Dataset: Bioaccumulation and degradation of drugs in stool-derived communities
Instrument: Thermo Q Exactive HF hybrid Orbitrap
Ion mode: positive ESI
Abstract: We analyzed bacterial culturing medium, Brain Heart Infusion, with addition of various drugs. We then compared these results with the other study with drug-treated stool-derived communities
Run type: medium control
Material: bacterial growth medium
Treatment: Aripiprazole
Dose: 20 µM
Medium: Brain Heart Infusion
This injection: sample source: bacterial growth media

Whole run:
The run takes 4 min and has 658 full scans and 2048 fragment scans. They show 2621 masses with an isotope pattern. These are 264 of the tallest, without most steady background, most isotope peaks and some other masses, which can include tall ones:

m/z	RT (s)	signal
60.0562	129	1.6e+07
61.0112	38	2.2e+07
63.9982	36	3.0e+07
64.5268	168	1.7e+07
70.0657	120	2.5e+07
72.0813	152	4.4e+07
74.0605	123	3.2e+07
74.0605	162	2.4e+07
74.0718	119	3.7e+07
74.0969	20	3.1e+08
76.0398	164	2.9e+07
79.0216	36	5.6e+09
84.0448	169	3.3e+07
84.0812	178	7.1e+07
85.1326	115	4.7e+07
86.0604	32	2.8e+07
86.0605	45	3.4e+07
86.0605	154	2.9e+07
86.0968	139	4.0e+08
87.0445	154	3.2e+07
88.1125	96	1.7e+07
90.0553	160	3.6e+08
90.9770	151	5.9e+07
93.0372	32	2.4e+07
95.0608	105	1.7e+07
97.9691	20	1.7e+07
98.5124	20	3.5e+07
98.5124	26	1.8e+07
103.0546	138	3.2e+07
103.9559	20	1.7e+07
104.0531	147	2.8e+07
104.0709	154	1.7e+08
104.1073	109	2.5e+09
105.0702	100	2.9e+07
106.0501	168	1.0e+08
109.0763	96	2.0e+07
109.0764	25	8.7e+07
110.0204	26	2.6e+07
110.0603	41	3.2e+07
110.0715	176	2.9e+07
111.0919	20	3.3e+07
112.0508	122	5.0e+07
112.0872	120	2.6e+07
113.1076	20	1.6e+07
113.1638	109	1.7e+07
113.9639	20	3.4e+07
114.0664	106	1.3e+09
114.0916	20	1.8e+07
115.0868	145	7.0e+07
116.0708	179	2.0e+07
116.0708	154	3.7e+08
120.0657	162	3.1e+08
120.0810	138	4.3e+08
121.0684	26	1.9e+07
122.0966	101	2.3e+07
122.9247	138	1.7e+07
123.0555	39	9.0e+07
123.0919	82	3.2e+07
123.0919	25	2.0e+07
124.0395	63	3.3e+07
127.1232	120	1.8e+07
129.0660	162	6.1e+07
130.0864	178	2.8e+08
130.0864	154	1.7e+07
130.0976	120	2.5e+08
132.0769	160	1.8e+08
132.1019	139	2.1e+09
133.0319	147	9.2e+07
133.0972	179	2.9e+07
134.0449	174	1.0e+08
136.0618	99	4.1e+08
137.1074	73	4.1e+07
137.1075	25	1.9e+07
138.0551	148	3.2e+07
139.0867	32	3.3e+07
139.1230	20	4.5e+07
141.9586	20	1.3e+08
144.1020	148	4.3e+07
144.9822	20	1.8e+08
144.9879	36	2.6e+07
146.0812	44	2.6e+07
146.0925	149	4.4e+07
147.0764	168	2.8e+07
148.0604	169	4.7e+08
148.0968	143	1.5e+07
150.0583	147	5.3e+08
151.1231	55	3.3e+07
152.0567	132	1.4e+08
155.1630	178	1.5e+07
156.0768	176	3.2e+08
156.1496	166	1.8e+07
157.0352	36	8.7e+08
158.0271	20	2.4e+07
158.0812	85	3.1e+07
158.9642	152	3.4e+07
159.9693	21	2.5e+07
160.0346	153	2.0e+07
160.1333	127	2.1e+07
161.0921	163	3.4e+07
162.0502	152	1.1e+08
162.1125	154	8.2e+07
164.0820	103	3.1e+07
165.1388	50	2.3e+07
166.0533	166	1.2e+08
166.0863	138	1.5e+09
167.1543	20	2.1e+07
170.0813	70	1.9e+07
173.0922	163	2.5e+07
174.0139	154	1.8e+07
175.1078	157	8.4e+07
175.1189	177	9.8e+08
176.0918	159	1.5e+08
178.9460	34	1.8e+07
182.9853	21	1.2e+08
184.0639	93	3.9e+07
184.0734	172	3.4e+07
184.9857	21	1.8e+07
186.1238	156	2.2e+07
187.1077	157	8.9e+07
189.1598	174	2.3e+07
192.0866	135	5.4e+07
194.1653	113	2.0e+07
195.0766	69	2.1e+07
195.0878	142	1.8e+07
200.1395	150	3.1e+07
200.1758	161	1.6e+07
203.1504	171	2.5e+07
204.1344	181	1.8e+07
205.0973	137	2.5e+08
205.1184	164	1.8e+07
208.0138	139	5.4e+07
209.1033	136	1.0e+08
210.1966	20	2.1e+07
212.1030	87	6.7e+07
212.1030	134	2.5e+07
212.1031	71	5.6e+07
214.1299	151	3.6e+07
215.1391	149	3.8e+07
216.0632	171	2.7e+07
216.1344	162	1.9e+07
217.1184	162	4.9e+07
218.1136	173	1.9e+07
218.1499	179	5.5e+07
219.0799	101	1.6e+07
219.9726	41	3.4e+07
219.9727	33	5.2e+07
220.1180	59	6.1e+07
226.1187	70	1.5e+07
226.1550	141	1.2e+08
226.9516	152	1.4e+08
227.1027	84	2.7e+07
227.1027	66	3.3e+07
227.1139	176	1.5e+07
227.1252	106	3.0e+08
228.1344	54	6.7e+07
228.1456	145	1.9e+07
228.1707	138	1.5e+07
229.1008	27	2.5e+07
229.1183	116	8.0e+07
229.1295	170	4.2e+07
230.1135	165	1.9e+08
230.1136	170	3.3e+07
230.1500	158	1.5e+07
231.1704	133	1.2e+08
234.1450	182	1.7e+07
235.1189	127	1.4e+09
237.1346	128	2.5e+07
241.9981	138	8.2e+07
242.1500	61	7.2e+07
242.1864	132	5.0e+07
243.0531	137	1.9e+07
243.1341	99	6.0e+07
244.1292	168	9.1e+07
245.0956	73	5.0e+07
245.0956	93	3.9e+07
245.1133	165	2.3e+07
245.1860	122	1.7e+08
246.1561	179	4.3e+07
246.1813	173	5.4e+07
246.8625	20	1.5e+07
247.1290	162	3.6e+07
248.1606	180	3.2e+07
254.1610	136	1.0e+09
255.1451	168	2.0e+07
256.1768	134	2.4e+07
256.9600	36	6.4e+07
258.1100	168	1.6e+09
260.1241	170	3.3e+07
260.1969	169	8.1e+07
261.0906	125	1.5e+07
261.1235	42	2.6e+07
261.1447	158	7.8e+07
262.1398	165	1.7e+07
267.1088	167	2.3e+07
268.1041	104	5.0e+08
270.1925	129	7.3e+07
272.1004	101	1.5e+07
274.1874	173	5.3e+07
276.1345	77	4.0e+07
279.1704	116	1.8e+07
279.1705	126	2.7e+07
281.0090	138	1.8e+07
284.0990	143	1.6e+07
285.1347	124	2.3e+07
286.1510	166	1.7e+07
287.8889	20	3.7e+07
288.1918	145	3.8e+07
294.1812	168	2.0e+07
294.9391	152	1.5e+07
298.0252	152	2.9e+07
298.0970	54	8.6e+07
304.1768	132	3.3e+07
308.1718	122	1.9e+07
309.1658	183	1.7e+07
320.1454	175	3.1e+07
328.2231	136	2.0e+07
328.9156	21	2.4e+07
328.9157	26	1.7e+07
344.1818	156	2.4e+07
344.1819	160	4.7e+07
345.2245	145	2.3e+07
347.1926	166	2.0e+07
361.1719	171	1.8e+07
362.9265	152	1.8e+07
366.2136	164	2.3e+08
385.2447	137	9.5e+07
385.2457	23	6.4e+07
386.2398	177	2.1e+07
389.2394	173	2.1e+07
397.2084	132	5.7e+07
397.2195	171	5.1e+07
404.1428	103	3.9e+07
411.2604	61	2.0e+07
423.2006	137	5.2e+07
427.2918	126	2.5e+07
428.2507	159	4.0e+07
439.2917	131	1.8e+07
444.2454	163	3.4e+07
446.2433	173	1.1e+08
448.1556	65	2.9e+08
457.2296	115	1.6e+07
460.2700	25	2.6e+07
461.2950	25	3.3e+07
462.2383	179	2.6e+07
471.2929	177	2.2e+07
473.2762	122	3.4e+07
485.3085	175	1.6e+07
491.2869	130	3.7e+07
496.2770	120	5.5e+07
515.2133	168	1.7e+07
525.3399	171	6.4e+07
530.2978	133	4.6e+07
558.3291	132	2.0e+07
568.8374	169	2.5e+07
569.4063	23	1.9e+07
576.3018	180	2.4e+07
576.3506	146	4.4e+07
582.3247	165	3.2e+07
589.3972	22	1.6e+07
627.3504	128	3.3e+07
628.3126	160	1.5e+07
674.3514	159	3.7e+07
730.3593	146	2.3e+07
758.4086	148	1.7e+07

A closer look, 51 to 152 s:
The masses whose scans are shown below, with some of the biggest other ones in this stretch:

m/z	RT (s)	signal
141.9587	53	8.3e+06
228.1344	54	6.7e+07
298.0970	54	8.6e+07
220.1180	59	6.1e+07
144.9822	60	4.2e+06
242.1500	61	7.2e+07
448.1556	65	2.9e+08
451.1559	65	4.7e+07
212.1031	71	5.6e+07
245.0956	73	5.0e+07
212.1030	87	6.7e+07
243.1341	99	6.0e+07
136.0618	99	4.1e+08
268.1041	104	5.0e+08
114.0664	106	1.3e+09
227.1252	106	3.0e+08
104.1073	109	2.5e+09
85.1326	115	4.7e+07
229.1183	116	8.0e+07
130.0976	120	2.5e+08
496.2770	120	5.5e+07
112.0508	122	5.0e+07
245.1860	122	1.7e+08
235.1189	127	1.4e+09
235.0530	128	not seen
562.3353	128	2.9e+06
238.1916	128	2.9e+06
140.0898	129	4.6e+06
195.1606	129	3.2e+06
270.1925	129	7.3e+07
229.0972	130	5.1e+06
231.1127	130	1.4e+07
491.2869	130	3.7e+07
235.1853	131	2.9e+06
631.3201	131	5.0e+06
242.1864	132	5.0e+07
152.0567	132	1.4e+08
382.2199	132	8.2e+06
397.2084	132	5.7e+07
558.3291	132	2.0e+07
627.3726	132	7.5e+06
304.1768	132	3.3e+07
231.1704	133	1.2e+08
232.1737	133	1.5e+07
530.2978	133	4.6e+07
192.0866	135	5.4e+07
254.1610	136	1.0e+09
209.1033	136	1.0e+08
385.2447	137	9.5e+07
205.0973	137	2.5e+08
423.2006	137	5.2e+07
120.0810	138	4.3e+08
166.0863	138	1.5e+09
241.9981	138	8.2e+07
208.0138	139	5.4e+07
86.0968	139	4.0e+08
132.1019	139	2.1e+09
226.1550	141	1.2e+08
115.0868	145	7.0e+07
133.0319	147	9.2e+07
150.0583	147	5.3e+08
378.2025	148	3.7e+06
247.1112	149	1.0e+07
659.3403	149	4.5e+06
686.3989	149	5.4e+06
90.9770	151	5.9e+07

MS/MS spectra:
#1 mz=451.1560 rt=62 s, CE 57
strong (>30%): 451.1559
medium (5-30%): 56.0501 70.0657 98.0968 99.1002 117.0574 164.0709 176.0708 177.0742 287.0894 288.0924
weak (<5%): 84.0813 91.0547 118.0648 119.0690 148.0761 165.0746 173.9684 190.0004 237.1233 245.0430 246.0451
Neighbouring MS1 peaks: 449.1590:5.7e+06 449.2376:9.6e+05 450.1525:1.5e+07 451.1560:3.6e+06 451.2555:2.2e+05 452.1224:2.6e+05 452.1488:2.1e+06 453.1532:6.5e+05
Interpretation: By mass alone: 98.0968 C6H12N+, 91.0547 C7H7+, 84.0813 C5H10N+, 70.0657 C4H8N+, 56.0501 C3H6N+. Commonly read as 91.0547 (benzyl or tropylium), 70.0657 (proline immonium), though other structures fit.

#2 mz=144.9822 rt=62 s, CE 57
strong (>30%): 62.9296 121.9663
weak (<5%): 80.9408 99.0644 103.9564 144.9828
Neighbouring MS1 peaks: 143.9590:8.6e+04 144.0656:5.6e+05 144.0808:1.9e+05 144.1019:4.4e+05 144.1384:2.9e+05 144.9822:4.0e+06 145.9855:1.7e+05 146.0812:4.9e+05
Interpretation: Likely inorganic or metal-containing ion.

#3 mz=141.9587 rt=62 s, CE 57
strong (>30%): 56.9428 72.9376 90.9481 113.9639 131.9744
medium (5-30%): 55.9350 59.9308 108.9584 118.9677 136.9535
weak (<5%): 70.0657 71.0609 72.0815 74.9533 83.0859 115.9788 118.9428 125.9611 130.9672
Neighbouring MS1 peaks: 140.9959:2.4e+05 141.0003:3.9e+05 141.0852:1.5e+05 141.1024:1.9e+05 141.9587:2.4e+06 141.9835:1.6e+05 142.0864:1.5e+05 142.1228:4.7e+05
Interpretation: Likely inorganic or metal-containing ion.

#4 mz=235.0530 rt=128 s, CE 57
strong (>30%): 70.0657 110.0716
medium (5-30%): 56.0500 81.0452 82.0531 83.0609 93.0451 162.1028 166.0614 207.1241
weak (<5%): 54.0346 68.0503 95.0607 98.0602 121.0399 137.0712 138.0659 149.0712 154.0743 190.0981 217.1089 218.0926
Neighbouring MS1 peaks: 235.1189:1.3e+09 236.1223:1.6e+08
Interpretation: By mass alone: 93.0451 C5H5N2+, 83.0609 C4H7N2+, 81.0452 C4H5N2+, 70.0657 C4H8N+, 56.0500 C3H6N+. Commonly read as 70.0657 (proline immonium), though other structures fit.

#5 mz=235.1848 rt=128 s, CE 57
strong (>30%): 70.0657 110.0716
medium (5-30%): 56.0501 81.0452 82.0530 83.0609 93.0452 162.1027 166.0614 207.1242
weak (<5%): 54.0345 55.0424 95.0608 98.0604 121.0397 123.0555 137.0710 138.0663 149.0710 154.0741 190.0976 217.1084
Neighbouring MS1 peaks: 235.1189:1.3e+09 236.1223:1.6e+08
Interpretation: Not annotated. The spectrum may be mixed.

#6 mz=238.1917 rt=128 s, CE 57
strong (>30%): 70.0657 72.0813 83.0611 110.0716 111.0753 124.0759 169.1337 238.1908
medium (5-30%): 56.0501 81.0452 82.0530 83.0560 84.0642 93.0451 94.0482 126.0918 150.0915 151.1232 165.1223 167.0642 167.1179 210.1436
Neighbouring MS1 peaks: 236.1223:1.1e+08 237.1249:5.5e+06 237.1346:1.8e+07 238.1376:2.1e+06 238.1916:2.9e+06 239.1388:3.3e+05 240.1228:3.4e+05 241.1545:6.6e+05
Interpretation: By mass alone: 169.1337 C9H17N2O+, 151.1232 C9H15N2+, 150.0915 C9H12NO+, 126.0918 C7H12NO+, 124.0759 C7H10NO+, 110.0716 C5H8N3+, 93.0451 C5H5N2+, 81.0452 C4H5N2+, 72.0813 C4H10N+, 70.0657 C4H8N+, 56.0501 C3H6N+. Commonly read as 110.0716 (histidine immonium), 70.0657 (proline immonium), though other structures fit.

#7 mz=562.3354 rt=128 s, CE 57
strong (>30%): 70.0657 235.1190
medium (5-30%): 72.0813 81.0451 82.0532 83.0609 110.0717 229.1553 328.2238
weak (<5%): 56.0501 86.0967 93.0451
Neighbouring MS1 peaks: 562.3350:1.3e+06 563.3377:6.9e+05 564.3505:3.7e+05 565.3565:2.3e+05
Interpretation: By mass alone: 110.0717 C5H8N3+, 83.0609 C4H7N2+, 81.0451 C4H5N2+, 72.0813 C4H10N+, 70.0657 C4H8N+. Commonly read as 110.0717 (histidine immonium), 70.0657 (proline immonium), though other structures fit.

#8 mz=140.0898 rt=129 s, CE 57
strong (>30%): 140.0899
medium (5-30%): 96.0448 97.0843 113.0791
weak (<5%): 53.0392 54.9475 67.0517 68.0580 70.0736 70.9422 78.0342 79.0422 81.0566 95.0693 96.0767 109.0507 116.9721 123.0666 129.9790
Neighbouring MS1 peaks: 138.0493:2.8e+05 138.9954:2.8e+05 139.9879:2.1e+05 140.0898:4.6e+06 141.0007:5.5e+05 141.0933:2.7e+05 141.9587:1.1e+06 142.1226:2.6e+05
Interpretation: Tentative composition C7H11N2O+. What was isolated is the M+1 isotope of that ion.

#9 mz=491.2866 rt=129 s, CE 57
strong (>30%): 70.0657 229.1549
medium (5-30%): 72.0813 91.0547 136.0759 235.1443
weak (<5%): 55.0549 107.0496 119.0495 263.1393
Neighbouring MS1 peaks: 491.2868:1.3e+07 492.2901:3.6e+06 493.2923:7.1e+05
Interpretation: Tentative composition C25H39N4O6+.
Assigned peaks: 235.1443: C13H19N2O2+; 229.1549: C11H21N2O3+; 136.0759: C8H10NO+; 91.0547: C7H7+; 72.0813: C4H10N+; 70.0657: C4H8N+

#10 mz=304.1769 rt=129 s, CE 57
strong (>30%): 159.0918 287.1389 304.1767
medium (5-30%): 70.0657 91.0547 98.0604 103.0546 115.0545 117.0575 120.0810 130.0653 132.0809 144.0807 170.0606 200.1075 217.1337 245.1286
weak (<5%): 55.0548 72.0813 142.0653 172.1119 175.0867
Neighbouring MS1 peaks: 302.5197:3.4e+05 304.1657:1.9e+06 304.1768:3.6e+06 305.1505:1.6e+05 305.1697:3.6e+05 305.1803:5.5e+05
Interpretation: [M+H]+ of C15H21N5O2; a weak lead is N=C(N)NCCCC1NC(=O)C(Cc2ccccc2)NC1=O or something close to it. A better scan would help confirm this.
Assigned peaks: 304.1767: C15H22N5O2+ (precursor); 245.1286: C14H17N2O2+ (CH5N3 lost); 217.1337: C13H17N2O+ (C2H5N3O lost); 200.1075: C13H14NO+; 175.0867: C10H11N2O+; 172.1119: C12H14N+; 170.0606: C11H8NO+; 159.0918: C10H11N2+; 144.0807: C10H10N+; 142.0653: C10H8N+; 132.0809: C9H10N+; 130.0653: C9H8N+; 120.0810: C8H10N+; 117.0575: C8H7N+•; 115.0545: C9H7+; 103.0546: C8H7+; 98.0604: C5H8NO+; 91.0547: C7H7+; 72.0813: C4H10N+; 70.0657: C4H8N+; 55.0548: C4H7+

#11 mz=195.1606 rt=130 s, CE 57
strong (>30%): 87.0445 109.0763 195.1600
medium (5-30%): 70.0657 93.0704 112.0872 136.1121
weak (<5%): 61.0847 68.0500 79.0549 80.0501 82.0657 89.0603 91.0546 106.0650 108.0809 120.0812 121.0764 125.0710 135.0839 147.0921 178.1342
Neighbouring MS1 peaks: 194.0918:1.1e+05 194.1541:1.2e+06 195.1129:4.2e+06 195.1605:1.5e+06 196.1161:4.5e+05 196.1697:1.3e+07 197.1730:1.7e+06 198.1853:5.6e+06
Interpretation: Tentative composition C10H19N4+. The spectrum may be mixed.
Assigned peaks: 195.1600: C10H19N4+ (precursor); 136.1121: C9H14N+ (CH5N3 lost); 112.0872: C5H10N3+ (C5H9N lost); 109.0763: C6H9N2+ (C4H10N2 lost); 108.0809: C7H10N+ (C3H9N3 lost); 93.0704: C7H9+; 70.0657: C4H8N+

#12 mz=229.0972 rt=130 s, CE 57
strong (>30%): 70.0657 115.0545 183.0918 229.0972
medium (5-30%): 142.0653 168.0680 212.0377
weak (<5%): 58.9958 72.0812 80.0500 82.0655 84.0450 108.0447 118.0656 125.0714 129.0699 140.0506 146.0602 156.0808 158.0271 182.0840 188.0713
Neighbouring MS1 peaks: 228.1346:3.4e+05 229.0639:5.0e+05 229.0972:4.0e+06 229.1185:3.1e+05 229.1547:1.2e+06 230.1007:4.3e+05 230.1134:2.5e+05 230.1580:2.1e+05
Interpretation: Likely formula C13H12N2O2 ([M+H]+, ion C13H13N2O2+).
Structure candidates for C13H12N2O2 [M+H]+, most likely first: CC1=NC(C(=O)O)Cc2c1[nH]c1ccccc21 (31%); something else (69%)
Assigned peaks: 229.0972: C13H13N2O2+ (precursor); 183.0918: C12H11N2+ (CH2O2 lost); 142.0653: C10H8N+ (C3H5NO2 lost); 115.0545: C9H7+; 70.0657: C4H8N+

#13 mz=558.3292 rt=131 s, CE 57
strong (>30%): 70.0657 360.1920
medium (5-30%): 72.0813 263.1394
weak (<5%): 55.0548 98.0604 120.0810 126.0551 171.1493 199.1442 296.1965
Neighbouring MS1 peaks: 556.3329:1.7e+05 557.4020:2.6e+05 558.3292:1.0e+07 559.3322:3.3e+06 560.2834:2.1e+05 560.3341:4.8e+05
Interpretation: Likely CC(C)C(N)C(=O)NC(C(=O)N1CCCC1C(=O)N1CCCC1C(=O)NC(Cc1ccccc1)C(=O)O)C(C)C or a close isomer (C29H43N5O6, [M+H]+).
Assigned peaks: 360.1920: C19H26N3O4+; 263.1394: C14H19N2O3+; 72.0813: C4H10N+; 70.0657: C4H8N+

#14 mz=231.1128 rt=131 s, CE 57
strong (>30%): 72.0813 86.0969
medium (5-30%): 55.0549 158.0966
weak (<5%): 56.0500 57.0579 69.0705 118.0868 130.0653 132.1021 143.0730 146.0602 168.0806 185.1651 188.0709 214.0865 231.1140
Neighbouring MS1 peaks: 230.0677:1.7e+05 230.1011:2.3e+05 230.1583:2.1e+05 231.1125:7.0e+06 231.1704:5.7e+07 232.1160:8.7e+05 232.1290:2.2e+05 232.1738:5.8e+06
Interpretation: [M+H]+ of C13H14N2O2, probably Tetrahydroharman-3-carboxylic acid, CC1NC(C(=O)O)Cc2c1[nH]c1ccccc21. The spectrum may be mixed.
Structure candidates for C13H14N2O2 [M+H]+, most likely first: Tetrahydroharman-3-carboxylic acid, CC1NC(C(=O)O)Cc2c1[nH]c1ccccc21 (81%); something else (19%)
Assigned peaks: 231.1140: C13H15N2O2+ (precursor); 158.0966: C11H12N+ (C2H3NO2 lost); 72.0813: C4H10N+; 55.0549: C4H7+

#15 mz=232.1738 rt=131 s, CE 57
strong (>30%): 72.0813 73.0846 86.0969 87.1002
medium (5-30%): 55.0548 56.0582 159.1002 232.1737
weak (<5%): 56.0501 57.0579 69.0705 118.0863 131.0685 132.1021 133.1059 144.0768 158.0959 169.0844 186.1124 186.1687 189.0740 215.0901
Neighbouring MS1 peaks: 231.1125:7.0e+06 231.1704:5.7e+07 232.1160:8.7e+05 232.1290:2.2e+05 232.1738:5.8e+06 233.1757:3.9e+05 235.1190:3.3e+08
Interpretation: [M+H]+ of C11H22N2O3; a weak lead is H-Ile-Val-OH, CCC(C)C(N)C(=O)NC(C(=O)O)C(C)C or something close to it. What was isolated is the M+1 isotope of that ion.

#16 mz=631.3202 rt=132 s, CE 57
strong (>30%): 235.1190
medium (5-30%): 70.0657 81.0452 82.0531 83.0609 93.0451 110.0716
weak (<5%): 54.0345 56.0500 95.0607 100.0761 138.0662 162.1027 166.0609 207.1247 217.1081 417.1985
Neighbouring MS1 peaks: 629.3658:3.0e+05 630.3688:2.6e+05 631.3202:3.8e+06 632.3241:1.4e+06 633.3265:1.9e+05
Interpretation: By mass alone: 110.0716 C5H8N3+, 93.0451 C5H5N2+, 83.0609 C4H7N2+, 81.0452 C4H5N2+, 70.0657 C4H8N+. Commonly read as 110.0716 (histidine immonium), 70.0657 (proline immonium), though other structures fit.

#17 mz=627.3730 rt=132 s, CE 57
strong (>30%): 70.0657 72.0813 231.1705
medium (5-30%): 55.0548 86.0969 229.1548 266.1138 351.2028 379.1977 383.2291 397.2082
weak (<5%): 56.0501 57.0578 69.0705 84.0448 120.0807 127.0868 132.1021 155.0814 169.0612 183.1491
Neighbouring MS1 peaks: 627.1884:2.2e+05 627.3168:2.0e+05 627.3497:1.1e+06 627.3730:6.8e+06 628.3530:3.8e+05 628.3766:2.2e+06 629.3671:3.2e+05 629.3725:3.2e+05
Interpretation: Candidate ion formulas, none certain: C27H56N4O10P+ 0.53. If C27H56N4O10P+: assigned ions: 266.1138 C12H16N3O4+, 231.1705 C11H23N2O3+, 229.1548 C11H21N2O3+, 183.1491 C10H19N2O+, 86.0969 C5H12N+, 84.0448 C4H6NO+, 72.0813 C4H10N+, 70.0657 C4H8N+, 55.0548 C4H7+.

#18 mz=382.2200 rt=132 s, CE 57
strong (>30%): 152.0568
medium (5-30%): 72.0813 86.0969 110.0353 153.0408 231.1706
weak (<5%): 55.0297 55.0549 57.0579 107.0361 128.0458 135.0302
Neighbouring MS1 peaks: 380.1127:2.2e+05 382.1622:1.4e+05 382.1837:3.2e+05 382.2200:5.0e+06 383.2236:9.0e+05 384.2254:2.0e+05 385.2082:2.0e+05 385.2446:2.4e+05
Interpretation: By mass alone: 110.0353 C4H4N3O+, 86.0969 C5H12N+, 72.0813 C4H10N+.

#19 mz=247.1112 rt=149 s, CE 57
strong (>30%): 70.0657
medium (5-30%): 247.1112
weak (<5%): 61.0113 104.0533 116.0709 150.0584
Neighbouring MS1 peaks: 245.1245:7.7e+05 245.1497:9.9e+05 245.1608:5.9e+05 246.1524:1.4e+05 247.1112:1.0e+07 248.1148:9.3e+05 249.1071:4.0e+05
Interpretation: Likely Methionylproline, CSCCC(N)C(=O)N1CCCC1C(=O)O or a close isomer (C10H18N2O3S, [M+H]+).
Assigned peaks: 247.1112: C10H19N2O3S+ (precursor); 70.0657: C4H8N+

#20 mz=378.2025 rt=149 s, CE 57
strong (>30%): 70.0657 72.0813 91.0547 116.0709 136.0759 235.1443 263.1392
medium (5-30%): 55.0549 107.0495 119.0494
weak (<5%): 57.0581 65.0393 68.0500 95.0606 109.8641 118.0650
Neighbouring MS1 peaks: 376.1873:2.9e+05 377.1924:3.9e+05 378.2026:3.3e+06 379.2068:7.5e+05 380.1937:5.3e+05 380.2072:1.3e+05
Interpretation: Likely formula C19H27N3O5 ([M+H]+, ion C19H28N3O5+).
Structure candidates for C19H27N3O5 [M+H]+, most likely first: Val-Tyr-Pro, CC(C)C(N)C(=O)NC(Cc1ccc(O)cc1)C(=O)N1CCCC1C(=O)O (27%); Tyr-Val-Pro, CC(C)C(NC(=O)C(N)Cc1ccc(O)cc1)C(=O)N1CCCC1C(=O)O (20%); something else (53%)
Assigned peaks: 263.1392: C14H19N2O3+; 235.1443: C13H19N2O2+; 136.0759: C8H10NO+; 119.0494: C8H7O+; 116.0709: C5H10NO2+; 107.0495: C7H7O+; 91.0547: C7H7+; 72.0813: C4H10N+; 70.0657: C4H8N+; 55.0549: C4H7+

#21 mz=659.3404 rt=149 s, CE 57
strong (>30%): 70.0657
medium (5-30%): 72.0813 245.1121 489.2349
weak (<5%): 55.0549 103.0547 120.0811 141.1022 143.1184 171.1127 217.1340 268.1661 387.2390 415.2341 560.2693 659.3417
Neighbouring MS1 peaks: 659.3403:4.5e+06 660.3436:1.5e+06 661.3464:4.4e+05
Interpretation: Likely CC(NC(=O)C(N)C(C)C)C(=O)N1CCCC1C(=O)NC(Cc1ccccc1)C(=O)N1CCCC1C(=O)NC(CCC(=O)O)C(=O)O or a close isomer (C32H46N6O9, [M+H]+). Class: Carboxylic acids and derivatives.
Assigned peaks: 659.3417: C32H47N6O9+ (precursor); 489.2349: C24H33N4O7+; 245.1121: C8H15N5O4+•; 217.1340: C13H17N2O+; 120.0811: C8H10N+; 72.0813: C4H10N+; 70.0657: C4H8N+

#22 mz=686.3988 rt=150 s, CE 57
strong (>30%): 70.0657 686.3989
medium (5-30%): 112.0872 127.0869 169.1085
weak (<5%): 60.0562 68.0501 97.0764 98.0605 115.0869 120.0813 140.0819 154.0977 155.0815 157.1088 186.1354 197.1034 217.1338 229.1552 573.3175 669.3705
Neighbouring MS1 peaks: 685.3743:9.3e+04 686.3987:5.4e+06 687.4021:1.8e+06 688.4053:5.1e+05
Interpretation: [M+H]+ of C33H51N9O7; a weak lead is CCC(C)C(NC(=O)C1CCCN1C(=O)C(Cc1ccccc1)NC(=O)C1CCCN1C(=O)CNC(=O)C(N)CCCNC(=N)N)C(=O)O or something close to it.
Assigned peaks: 686.3989: C33H52N9O7+ (precursor); 169.1085: C7H13N4O+; 155.0815: C7H11N2O2+; 127.0869: C6H11N2O+; 112.0872: C5H10N3+; 70.0657: C4H8N+

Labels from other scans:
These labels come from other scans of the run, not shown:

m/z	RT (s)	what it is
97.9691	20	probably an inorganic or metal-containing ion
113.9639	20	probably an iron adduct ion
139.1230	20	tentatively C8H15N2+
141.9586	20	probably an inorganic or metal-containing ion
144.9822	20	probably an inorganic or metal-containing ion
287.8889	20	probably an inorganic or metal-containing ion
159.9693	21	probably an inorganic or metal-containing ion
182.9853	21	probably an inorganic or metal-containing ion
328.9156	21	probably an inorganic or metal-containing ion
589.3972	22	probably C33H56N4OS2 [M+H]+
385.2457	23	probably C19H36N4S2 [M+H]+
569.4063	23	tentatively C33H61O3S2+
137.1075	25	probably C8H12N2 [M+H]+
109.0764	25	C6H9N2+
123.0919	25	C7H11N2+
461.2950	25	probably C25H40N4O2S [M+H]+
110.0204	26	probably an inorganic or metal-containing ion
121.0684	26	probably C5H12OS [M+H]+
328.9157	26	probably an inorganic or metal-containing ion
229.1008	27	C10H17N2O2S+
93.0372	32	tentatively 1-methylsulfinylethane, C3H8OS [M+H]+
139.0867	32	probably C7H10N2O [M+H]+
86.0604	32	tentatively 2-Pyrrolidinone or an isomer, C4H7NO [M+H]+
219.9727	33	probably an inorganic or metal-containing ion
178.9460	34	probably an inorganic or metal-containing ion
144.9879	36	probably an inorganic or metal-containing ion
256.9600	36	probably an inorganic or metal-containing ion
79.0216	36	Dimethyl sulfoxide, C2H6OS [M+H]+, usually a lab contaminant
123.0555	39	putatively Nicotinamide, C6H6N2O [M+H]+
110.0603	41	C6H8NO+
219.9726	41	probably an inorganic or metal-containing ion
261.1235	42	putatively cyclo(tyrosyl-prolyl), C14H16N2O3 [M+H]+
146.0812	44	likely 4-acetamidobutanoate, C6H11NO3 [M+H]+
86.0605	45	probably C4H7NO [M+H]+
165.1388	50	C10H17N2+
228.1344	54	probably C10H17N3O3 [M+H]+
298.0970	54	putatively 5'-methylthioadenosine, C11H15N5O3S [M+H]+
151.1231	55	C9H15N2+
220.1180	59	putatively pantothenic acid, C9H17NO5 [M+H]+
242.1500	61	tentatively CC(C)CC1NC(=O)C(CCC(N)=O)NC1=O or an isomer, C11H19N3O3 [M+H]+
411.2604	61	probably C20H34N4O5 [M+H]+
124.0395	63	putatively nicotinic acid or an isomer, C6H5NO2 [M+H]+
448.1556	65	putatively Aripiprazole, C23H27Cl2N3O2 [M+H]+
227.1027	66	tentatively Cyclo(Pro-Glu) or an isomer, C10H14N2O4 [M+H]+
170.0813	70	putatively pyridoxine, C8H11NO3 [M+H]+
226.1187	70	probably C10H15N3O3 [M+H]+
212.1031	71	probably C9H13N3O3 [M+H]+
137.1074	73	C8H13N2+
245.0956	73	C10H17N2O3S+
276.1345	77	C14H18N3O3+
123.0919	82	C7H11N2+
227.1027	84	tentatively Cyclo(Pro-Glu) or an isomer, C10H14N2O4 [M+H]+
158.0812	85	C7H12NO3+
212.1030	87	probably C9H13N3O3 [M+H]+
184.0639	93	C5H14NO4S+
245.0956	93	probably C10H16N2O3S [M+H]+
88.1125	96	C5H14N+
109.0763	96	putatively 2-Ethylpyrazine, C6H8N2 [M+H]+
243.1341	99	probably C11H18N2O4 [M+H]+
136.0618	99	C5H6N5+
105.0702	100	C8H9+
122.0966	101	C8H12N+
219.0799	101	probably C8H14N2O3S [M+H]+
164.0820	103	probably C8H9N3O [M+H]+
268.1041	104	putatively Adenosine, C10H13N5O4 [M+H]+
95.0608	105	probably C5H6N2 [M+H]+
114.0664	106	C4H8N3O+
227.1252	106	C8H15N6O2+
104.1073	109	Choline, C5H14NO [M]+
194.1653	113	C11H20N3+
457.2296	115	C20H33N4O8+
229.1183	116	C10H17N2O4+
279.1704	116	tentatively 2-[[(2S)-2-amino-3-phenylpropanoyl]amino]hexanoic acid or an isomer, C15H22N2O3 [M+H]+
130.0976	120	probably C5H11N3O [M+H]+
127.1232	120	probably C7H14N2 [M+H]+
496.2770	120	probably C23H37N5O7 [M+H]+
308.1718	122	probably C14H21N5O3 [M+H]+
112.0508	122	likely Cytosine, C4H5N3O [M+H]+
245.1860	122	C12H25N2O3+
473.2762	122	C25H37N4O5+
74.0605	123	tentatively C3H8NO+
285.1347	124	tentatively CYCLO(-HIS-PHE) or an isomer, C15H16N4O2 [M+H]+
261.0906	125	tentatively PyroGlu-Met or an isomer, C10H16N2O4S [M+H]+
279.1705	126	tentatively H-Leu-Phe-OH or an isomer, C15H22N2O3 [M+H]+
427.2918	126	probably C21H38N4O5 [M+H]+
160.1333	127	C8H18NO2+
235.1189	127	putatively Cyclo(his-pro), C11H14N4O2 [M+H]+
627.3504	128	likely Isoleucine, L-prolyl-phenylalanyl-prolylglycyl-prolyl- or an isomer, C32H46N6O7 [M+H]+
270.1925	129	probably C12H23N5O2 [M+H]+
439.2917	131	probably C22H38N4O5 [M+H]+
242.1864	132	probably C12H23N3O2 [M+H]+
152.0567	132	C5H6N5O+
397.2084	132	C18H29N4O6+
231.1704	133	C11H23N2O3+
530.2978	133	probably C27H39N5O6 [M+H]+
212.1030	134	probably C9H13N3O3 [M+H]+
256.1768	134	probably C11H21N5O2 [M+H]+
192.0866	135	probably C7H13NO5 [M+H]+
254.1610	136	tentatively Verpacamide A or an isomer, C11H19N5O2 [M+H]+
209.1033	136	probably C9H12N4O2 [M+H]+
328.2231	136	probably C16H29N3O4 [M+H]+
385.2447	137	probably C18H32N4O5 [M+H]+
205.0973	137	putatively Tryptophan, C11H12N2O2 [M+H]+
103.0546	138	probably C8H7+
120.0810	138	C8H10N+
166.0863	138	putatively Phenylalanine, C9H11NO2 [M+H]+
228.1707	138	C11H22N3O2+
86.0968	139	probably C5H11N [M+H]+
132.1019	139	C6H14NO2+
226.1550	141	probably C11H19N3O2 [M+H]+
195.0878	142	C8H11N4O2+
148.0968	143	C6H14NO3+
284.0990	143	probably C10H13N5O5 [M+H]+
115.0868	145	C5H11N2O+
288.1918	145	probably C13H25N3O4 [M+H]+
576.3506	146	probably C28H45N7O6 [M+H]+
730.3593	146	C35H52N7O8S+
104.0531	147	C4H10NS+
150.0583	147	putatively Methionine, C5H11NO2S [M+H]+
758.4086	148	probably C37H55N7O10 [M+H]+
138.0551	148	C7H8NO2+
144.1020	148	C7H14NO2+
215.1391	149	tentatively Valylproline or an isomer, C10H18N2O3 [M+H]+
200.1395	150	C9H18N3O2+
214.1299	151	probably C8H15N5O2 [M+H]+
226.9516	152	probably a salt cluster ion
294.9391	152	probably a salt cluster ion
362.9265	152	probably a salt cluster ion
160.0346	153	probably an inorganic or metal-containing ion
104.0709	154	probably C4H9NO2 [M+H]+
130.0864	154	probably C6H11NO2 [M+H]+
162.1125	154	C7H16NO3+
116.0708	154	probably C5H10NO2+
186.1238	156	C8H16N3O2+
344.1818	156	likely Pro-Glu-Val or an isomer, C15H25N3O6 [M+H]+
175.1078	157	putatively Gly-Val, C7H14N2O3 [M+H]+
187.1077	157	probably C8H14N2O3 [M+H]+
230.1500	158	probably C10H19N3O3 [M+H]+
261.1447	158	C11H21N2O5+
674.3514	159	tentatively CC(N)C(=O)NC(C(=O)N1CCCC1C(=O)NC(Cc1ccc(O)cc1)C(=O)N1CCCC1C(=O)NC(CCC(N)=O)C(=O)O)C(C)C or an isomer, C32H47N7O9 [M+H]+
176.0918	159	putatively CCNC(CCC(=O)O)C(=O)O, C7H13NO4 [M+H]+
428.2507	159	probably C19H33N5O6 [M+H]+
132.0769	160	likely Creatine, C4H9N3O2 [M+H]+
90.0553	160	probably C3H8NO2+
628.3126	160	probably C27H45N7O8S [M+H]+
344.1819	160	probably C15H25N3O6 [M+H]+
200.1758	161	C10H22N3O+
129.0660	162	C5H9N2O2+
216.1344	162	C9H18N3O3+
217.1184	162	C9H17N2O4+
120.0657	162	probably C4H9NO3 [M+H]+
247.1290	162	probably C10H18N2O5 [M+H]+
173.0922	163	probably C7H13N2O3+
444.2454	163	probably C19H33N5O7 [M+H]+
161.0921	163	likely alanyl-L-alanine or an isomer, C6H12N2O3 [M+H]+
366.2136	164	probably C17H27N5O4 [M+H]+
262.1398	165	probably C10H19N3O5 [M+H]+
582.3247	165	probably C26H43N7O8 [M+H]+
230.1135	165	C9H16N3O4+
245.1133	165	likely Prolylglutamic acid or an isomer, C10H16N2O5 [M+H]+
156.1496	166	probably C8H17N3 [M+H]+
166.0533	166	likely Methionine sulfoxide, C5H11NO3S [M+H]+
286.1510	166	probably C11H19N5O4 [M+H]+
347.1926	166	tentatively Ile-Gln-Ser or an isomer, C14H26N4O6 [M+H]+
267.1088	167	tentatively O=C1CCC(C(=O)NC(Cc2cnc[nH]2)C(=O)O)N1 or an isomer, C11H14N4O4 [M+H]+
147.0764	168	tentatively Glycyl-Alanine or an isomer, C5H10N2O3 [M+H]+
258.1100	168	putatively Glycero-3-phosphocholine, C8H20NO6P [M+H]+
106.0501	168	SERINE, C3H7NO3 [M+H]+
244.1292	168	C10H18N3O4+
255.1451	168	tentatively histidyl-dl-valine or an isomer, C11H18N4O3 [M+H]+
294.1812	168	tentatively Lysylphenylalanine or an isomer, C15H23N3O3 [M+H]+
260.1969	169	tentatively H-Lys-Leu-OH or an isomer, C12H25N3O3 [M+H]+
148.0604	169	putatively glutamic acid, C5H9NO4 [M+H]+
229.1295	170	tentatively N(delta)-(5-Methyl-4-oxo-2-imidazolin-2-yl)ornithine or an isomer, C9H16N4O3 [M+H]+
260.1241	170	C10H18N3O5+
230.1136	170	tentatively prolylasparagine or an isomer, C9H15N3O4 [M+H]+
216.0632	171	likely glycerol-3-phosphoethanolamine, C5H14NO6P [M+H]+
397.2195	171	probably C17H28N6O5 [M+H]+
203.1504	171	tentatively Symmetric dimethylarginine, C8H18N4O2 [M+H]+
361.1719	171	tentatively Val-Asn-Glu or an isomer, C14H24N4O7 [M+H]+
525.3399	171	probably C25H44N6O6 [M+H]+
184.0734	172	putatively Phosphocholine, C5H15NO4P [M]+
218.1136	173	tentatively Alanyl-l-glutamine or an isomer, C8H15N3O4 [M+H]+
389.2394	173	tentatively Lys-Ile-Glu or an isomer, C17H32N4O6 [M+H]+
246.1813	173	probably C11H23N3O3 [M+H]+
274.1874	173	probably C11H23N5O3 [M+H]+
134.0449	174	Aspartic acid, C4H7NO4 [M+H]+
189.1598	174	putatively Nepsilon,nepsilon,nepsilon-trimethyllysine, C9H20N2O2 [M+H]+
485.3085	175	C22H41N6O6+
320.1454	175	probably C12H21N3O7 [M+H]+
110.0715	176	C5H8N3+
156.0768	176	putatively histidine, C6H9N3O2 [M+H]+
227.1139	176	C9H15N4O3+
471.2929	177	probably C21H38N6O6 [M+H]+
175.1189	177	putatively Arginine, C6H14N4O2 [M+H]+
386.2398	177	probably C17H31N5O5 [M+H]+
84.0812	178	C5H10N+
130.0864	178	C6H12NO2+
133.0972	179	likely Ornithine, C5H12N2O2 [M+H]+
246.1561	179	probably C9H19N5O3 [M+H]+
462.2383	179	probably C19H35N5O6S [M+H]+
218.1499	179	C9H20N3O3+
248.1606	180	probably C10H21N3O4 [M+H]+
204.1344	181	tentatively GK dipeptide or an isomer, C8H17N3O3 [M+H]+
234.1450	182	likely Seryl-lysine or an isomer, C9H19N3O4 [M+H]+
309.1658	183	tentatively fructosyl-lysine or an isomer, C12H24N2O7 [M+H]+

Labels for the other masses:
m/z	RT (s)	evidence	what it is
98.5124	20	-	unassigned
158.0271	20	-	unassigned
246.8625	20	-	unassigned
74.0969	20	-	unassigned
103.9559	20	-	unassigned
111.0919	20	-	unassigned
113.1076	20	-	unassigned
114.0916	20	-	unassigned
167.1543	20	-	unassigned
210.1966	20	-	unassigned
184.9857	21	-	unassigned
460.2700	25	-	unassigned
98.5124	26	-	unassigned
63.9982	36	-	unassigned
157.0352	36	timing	probably [2M+H]+ of the molecule that gives 79.0216 (Dimethyl sulfoxide), usually a lab contaminant
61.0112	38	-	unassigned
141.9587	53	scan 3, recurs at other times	probably an inorganic or metal-containing ion (perhaps background, or a peak's tail)
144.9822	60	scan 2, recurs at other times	probably an inorganic or metal-containing ion (perhaps background, or a peak's tail)
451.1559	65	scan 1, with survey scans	probably an isotope peak of 448.1556
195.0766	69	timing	probably [M+H-NH3]+ of the molecule that gives 212.1031 (C9H13N3O3)
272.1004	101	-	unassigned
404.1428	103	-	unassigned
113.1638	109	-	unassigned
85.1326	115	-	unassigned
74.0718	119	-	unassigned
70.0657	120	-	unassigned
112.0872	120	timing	probably [M+H-H2O]+ of the molecule that gives 130.0976 (C5H11N3O)
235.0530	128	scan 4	unassigned
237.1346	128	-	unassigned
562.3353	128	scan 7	unassigned
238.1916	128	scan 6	unassigned
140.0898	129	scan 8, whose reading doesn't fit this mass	unassigned
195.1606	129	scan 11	tentatively C10H19N4+ (the spectrum may be mixed)
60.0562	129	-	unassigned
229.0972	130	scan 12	probably C13H12N2O2 [M+H]+
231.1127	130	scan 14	likely Tetrahydroharman-3-carboxylic acid, C13H14N2O2 [M+H]+ (the spectrum may be mixed)
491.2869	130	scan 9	tentatively C25H39N4O6+
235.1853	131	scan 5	unassigned
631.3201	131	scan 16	unassigned
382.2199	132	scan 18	unassigned
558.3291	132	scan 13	likely CC(C)C(N)C(=O)NC(C(=O)N1CCCC1C(=O)N1CCCC1C(=O)NC(Cc1ccccc1)C(=O)O)C(C)C or an isomer, C29H43N5O6 [M+H]+
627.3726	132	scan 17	unassigned
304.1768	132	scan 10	tentatively N=C(N)NCCCC1NC(=O)C(Cc2ccccc2)NC1=O or an isomer, C15H21N5O2 [M+H]+
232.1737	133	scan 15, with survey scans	probably an isotope peak of 231.1704
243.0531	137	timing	probably [M+K]+ of the molecule that gives 205.0973 (putatively Tryptophan)
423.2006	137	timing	probably [M+K]+ of the molecule that gives 385.2447 (C18H32N4O5)
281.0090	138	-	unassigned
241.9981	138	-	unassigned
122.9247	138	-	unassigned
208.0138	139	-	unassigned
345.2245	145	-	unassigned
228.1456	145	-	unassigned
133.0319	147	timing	probably [M+H-NH3]+ of the molecule that gives 150.0583 (putatively Methionine)
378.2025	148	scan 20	probably C19H27N3O5 [M+H]+
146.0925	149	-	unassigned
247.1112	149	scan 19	likely Methionylproline or an isomer, C10H18N2O3S [M+H]+
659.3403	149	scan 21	likely CC(NC(=O)C(N)C(C)C)C(=O)N1CCCC1C(=O)NC(Cc1ccccc1)C(=O)N1CCCC1C(=O)NC(CCC(=O)O)C(=O)O or an isomer, C32H46N6O9 [M+H]+
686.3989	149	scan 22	tentatively CCC(C)C(NC(=O)C1CCCN1C(=O)C(Cc1ccccc1)NC(=O)C1CCCN1C(=O)CNC(=O)C(N)CCCNC(=N)N)C(=O)O or an isomer, C33H51N9O7 [M+H]+
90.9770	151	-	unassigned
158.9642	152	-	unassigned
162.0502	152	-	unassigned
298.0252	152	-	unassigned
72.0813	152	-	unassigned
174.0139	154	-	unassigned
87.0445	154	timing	probably [M+H-NH3]+ of the molecule that gives 104.0709 (C4H9NO2)
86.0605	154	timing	probably [M+H-H2O]+ of the molecule that gives 104.0709 (C4H9NO2)
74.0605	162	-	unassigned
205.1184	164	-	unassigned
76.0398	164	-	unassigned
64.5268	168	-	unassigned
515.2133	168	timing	probably [2M+H]+ of the molecule that gives 258.1100 (putatively Glycero-3-phosphocholine)
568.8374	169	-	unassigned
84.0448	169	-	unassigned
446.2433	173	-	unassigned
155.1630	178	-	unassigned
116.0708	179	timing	probably [M+H-NH3]+ of the molecule that gives 133.0972 (likely Ornithine)
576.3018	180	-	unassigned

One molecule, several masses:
- At 36 s, 2 masses probably come from one molecule, Dimethyl sulfoxide (C2H6OS), usually a lab contaminant: 79.0216 [M+H]+ and 157.0352 [2M+H]+.
- At 71 s, 2 masses probably come from one molecule, C9H13N3O3: 212.1031 [M+H]+ and 195.0766 [M+H-NH3]+.
- At 120 s, 2 masses probably come from one molecule, C5H11N3O: 130.0976 [M+H]+ and 112.0872 [M+H-H2O]+.
- At 137 s, 2 masses probably come from one molecule, C18H32N4O5: 385.2447 [M+H]+ and 423.2006 [M+K]+.
- At 137 s, 2 masses probably come from one molecule, putatively Tryptophan (C11H12N2O2): 205.0973 [M+H]+ and 243.0531 [M+K]+.
- At 147 s, 2 masses probably come from one molecule, putatively Methionine (C5H11NO2S): 150.0583 [M+H]+ and 133.0319 [M+H-NH3]+.
- At 154 s, 3 masses probably come from one molecule, C4H9NO2: 104.0709 [M+H]+, 86.0605 [M+H-H2O]+ and 87.0445 [M+H-NH3]+.
- At 168 s, 2 masses probably come from one molecule, putatively Glycero-3-phosphocholine (C8H20NO6P): 258.1100 [M+H]+ and 515.2133 [2M+H]+.
- At 179 s, 2 masses probably come from one molecule, likely Ornithine (C5H12N2O2): 133.0972 [M+H]+ and 116.0708 [M+H-NH3]+.